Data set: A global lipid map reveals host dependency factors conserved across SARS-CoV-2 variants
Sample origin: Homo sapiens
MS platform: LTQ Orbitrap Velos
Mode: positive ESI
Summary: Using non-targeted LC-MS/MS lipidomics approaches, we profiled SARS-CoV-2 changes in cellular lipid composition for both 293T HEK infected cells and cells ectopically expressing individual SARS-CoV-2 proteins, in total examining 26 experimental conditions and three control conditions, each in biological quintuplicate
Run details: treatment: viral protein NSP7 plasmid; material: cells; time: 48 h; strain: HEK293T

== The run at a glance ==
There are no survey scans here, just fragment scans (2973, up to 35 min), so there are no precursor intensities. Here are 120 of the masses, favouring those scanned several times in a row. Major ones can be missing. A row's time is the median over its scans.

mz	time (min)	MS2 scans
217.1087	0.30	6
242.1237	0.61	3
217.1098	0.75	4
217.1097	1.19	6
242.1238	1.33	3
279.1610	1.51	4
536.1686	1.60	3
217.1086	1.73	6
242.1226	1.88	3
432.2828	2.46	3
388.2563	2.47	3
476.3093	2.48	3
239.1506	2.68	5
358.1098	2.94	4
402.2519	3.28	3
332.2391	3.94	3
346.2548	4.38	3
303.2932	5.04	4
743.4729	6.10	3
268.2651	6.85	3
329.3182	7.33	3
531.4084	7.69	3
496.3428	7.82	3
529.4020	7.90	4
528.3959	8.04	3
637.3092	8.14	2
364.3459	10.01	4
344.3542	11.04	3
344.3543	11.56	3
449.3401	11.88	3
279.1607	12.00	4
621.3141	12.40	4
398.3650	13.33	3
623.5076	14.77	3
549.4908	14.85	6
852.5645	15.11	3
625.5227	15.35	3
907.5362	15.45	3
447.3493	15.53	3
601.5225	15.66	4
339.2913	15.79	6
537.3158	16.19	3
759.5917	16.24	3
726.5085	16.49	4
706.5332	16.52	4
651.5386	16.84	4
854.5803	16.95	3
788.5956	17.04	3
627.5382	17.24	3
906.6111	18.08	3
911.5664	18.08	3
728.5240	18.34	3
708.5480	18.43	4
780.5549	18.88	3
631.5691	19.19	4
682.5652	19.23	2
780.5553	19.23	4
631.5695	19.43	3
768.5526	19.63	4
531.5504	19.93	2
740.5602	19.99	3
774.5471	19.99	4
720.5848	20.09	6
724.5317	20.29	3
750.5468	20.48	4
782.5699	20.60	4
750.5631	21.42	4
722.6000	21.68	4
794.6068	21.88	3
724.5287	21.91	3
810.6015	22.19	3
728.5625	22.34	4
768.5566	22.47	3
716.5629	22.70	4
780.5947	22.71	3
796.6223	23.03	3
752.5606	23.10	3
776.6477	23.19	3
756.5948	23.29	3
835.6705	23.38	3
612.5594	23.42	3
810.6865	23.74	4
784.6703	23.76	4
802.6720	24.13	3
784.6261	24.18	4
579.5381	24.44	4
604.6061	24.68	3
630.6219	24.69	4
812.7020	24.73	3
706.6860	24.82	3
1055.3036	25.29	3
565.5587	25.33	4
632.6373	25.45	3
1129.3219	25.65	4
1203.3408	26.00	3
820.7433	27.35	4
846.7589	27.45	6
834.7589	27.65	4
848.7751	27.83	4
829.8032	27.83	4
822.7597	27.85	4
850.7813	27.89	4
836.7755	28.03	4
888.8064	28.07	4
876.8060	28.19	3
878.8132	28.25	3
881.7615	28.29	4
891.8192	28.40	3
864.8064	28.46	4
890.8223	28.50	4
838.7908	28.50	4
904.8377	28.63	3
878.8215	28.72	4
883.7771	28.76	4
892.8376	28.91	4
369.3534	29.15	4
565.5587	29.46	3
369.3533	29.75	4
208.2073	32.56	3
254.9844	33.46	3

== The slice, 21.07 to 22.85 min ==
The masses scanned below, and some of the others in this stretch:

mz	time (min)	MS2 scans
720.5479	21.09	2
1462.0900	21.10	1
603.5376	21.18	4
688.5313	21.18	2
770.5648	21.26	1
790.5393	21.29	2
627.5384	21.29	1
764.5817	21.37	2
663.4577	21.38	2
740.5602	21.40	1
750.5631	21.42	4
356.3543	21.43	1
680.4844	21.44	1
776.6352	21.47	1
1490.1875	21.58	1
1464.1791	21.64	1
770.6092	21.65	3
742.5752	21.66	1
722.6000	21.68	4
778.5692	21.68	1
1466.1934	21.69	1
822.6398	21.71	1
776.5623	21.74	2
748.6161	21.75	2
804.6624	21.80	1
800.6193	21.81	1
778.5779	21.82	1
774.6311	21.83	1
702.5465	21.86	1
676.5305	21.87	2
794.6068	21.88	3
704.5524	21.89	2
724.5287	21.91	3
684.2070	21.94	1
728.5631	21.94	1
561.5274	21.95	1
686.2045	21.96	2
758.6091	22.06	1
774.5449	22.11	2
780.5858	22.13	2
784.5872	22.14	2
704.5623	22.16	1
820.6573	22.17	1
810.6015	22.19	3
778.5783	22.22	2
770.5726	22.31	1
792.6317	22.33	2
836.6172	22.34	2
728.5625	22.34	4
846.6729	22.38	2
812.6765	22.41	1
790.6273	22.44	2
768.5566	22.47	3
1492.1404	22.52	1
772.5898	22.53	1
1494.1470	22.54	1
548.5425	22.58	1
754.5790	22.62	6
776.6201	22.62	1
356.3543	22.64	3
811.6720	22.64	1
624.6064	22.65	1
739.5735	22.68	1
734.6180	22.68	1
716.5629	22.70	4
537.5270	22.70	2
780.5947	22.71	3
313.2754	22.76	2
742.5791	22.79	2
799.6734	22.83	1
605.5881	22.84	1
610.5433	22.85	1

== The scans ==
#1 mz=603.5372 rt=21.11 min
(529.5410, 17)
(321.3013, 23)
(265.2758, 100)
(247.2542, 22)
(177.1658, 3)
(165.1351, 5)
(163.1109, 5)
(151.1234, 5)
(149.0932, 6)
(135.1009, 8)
The ion is C39H71O4+. This scan alone may not settle the call. Some main peaks are unassigned, so the spectrum may be mixed.

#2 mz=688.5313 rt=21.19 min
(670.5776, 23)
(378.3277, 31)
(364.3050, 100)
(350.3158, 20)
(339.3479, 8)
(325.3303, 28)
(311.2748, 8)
The ion is C38H75NO7P+. This scan alone may not settle the call.

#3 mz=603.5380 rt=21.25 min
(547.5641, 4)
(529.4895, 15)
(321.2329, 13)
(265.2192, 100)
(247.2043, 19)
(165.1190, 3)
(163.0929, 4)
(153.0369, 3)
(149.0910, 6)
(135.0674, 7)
Best ion formula, uncertain: C39H71O4+. Some main peaks are unassigned, so the spectrum may be mixed.

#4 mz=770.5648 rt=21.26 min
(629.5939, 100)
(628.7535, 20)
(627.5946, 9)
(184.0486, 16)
Best ion formula, uncertain: C43H79NO8P+. What was isolated is the M+2 isotope of that ion.

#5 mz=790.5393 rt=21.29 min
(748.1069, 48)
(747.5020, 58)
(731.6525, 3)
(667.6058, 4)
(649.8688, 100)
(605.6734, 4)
Best ion formula, uncertain: C43H78NNaO8P+. This scan alone may not settle the call. Some main peaks are unassigned, so the spectrum may be mixed.

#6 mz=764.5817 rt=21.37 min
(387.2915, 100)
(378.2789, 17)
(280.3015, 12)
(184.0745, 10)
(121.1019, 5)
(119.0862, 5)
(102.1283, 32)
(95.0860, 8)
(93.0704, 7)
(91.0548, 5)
Fragments with one fitting formula: 119.0862 C9H11+, 102.1283 C6H16N+, 95.0860 C7H11+, 93.0704 C7H9+, 91.0548 C7H7+.

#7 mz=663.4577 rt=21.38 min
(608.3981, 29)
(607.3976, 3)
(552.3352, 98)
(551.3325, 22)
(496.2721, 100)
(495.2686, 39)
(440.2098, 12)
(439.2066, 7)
[M+H]+ of C42H63O4P, probably Tris(2,4-di-tert-butylphenyl)phosphate, CC(C)(C)c1ccc(OP(=O)(Oc2ccc(C(C)(C)C)cc2C(C)(C)C)Oc2ccc(C(C)(C)C)cc2C(C)(C)C)c(C(C)(C)C)c1.

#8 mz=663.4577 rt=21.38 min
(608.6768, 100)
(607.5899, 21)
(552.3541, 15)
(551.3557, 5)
The ion is C42H64O4P+. This scan alone may not settle the call. Some main peaks are unassigned, so the spectrum may be mixed.

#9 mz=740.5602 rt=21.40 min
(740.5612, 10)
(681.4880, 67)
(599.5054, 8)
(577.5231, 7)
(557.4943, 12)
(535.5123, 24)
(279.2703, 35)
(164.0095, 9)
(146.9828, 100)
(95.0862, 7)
C40H80NNaO7P+; most likely C40H80NO7P as [M+Na]+. No structure assigned. Estimated probability 0.88. Class: Glycerophospholipids.
Peak formulas, by exact mass: 95.0862 C7H11+; 146.9828 C2H5NaO4P+; 164.0095 C2H8NNaO4P+; 279.2703 C19H35O+; 535.5123 C35H67O3+; 577.5231 C37H69O4+; 681.4880 C37H71NaO7P+ (C3H9N lost); 740.5612 C40H80NNaO7P+ (precursor)

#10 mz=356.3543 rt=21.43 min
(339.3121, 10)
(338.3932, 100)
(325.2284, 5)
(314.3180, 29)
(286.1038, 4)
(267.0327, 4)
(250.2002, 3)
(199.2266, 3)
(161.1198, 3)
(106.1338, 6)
The ion is C22H46NO2+. This scan alone may not settle the call. Some main peaks are unassigned, so the spectrum may be mixed.

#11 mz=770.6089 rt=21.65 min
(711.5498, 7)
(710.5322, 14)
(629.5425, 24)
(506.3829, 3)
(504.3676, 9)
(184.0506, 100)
Best ion formula, uncertain: C44H85NO7P+. This scan alone may not settle the call. Estimated probability 0.87.
Peak formulas, by exact mass: 629.5425 C40H71NO4+•

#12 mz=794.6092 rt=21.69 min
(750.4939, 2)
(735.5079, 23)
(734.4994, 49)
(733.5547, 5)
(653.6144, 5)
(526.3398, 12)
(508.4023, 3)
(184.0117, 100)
Best ion formula, uncertain: C44H86NNaO7P+. This scan alone may not settle the call.

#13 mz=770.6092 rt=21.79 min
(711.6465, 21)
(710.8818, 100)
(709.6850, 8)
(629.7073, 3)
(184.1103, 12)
Best ion formula, uncertain: C44H85NO7P+. Some main peaks are unassigned, so the spectrum may be mixed.

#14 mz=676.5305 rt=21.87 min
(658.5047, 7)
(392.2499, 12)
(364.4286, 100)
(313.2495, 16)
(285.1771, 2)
The ion is C37H75NO7P+. This scan alone may not settle the call. Some main peaks are unassigned, so the spectrum may be mixed.

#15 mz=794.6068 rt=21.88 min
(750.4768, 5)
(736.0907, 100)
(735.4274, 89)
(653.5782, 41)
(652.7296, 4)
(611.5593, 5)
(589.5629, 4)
The ion is C44H86NNaO7P+. This scan alone may not settle the call. Some main peaks are unassigned, so the spectrum may be mixed.

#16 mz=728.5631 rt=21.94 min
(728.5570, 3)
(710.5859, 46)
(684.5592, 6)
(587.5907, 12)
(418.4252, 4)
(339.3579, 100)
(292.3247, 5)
Best ion formula, uncertain: C41H79NO7P+. This scan alone may not settle the call. Some main peaks are unassigned, so the spectrum may be mixed.

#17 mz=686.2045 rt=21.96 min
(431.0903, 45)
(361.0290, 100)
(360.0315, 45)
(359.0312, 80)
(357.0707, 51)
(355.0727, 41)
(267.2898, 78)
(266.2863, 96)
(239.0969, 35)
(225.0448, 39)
Reads as siloxane background ion. Estimated probability 0.95.

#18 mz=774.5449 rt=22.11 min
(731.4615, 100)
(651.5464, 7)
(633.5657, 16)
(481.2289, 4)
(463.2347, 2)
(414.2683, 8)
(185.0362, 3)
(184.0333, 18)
Best ion formula, uncertain: C43H78NNaO7P+. This scan alone may not settle the call. Some main peaks are unassigned, so the spectrum may be mixed.

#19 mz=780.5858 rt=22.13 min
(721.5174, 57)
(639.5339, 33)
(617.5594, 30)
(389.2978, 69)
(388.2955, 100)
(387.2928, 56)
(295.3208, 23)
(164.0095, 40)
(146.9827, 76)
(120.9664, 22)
No confident match or formula.

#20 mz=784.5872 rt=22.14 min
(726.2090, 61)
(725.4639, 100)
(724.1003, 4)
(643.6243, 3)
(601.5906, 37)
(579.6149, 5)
Best ion formula, uncertain: C42H84NNaO8P+. This scan alone may not settle the call. Some main peaks are unassigned, so the spectrum may be mixed.

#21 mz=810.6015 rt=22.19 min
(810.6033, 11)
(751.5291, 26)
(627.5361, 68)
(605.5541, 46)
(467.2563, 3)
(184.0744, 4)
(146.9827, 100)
The ion is C44H86NNaO8P+. This scan alone may not settle the call. Estimated probability 0.92.
Peak formulas, by exact mass: 146.9827 C2H5NaO4P+; 605.5541 C39H73O4+; 627.5361 C39H72NaO4+; 751.5291 C41H77NaO8P+ (C3H9N lost); 810.6033 C44H86NNaO8P+ (precursor)

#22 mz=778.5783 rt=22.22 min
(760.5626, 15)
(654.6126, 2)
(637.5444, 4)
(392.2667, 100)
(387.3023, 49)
The ion is C45H81NO7P+. This scan alone may not settle the call.

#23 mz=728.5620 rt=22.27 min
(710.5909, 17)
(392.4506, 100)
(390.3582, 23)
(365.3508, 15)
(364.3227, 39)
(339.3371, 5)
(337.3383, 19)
Best ion formula, uncertain: C41H79NO7P+. Some main peaks are unassigned, so the spectrum may be mixed.

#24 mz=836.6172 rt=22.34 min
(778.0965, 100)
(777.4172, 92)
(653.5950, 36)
Best ion formula, uncertain: C46H88NNaO8P+. This scan alone may not settle the call. Some main peaks are unassigned, so the spectrum may be mixed.

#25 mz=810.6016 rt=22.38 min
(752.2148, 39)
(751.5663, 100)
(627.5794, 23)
Likely the lipid PC 36:1 (C44H86NO8P, [M+Na]+). This scan alone may not settle the call. Estimated probability 0.75.

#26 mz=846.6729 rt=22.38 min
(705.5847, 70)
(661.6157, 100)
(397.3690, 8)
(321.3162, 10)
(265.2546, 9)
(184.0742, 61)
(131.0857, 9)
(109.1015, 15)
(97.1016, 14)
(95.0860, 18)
Fragments with one fitting formula: 109.1015 C8H13+, 97.1016 C7H13+, 95.0860 C7H11+.

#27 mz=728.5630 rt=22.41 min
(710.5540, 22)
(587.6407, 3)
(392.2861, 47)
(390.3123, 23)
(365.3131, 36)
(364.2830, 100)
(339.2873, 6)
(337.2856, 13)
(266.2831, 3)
Best ion formula, uncertain: C41H79NO7P+.

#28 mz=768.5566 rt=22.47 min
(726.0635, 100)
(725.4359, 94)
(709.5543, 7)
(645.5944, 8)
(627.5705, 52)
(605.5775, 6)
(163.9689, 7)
The ion is C41H80NNaO8P+. This scan alone may not settle the call. Some main peaks are unassigned, so the spectrum may be mixed.

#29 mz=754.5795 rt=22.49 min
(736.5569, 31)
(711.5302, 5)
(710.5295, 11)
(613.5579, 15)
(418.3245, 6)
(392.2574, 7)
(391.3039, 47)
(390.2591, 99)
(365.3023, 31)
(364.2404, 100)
Likely the lipid PE O-38:4 (C43H80NO7P, [M+H]+). Estimated probability 0.77.
Peak formulas, by exact mass: 392.2574 C19H39NO5P+; 613.5579 C41H73O3+; 710.5295 C41H75O7P+•

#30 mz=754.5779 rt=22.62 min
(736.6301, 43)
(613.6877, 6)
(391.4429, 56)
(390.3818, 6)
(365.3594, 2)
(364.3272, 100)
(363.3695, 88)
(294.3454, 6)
The ion is C43H81NO7P+. This scan alone may not settle the call. Some main peaks are unassigned, so the spectrum may be mixed.

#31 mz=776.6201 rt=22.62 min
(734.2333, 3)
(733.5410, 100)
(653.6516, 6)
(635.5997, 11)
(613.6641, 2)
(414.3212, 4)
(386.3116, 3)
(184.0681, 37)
Best ion formula, uncertain: C43H87NO8P+. Some main peaks are unassigned, so the spectrum may be mixed.

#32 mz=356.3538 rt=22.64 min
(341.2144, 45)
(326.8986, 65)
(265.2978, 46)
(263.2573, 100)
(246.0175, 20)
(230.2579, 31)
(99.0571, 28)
Best ion formula, uncertain: C22H46NO2+. Some main peaks are unassigned, so the spectrum may be mixed.

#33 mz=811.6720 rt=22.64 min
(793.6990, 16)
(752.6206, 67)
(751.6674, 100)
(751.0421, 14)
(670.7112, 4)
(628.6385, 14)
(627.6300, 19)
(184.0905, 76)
Best ion formula, uncertain: C47H92N2O6P+. This scan alone may not settle the call. Estimated probability 0.69.

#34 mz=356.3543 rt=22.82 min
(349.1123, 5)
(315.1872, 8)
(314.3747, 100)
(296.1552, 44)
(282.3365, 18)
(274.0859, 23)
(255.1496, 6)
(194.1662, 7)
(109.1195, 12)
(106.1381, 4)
Best ion formula, uncertain: C22H46NO2+. Some main peaks are unassigned, so the spectrum may be mixed.

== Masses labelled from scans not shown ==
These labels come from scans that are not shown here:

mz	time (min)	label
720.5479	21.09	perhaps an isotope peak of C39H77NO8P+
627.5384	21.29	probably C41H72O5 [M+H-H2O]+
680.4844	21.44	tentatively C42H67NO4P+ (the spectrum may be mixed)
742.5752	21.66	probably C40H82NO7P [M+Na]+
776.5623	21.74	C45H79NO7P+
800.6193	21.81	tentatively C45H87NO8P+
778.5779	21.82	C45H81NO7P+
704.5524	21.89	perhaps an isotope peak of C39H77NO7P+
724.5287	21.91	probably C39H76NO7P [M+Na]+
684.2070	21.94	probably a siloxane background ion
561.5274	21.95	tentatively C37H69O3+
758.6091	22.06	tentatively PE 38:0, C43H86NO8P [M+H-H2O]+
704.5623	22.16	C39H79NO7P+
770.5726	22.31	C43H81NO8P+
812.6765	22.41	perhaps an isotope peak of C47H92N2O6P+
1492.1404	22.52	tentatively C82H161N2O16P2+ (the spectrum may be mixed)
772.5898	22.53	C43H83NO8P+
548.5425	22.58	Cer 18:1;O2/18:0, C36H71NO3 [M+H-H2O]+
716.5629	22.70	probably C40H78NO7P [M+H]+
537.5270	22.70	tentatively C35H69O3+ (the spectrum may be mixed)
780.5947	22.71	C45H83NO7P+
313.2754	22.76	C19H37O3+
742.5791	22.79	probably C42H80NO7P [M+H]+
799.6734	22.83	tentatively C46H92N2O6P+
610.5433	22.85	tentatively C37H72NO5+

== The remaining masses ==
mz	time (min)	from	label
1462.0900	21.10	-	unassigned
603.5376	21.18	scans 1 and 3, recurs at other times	probably C39H71O4+ (the spectrum may be mixed) (perhaps background, or a peak's tail)
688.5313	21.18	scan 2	probably C38H75NO7P+
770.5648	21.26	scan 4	perhaps an isotope peak of C43H79NO8P+
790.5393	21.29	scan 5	tentatively C43H78NNaO8P+ (the spectrum may be mixed)
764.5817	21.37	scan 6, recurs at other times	unassigned (perhaps background, or a peak's tail)
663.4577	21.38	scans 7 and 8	likely Tris(2,4-di-tert-butylphenyl)phosphate, C42H63O4P [M+H]+, usually a lab contaminant
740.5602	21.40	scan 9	probably C40H80NO7P [M+Na]+
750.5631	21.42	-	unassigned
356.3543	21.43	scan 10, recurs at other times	probably C22H46NO2+ (the spectrum may be mixed) (perhaps background, or a peak's tail)
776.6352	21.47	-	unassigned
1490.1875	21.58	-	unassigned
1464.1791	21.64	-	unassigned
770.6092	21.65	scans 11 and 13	tentatively C44H85NO7P+
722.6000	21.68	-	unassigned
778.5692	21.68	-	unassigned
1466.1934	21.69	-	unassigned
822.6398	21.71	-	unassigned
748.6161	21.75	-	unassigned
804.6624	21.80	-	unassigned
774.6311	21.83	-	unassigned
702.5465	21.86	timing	probably [M+H]+ of the molecule that gives 724.5287 (C39H76NO7P)
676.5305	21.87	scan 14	probably C37H75NO7P+ (the spectrum may be mixed)
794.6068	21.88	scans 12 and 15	tentatively C44H86NNaO7P+
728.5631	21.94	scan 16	tentatively C41H79NO7P+ (the spectrum may be mixed)
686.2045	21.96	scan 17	probably a siloxane background ion
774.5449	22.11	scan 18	tentatively C43H78NNaO7P+ (the spectrum may be mixed)
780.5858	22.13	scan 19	unassigned
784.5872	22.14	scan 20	tentatively C42H84NNaO8P+ (the spectrum may be mixed)
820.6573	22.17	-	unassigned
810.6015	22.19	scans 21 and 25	likely PC 36:1, C44H86NO8P [M+Na]+
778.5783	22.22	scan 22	probably C45H81NO7P+
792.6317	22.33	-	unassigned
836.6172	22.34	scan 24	tentatively C46H88NNaO8P+ (the spectrum may be mixed)
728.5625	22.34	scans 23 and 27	tentatively C41H79NO7P+ (the spectrum may be mixed)
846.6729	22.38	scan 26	unassigned
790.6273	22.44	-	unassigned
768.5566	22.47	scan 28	probably C41H80NNaO8P+ (the spectrum may be mixed)
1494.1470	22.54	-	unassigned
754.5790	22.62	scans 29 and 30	likely PE O-38:4, C43H80NO7P [M+H]+
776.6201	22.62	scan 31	tentatively C43H87NO8P+ (the spectrum may be mixed)
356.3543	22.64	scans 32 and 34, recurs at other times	tentatively C22H46NO2+ (the spectrum may be mixed) (perhaps background, or a peak's tail)
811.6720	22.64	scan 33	tentatively C47H92N2O6P+
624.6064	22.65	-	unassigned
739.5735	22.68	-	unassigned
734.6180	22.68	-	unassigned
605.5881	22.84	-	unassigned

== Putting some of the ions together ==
- At 21.91 min, 2 masses probably come from one molecule, C39H76NO7P: 724.5287 [M+Na]+ and 702.5465 [M+H]+.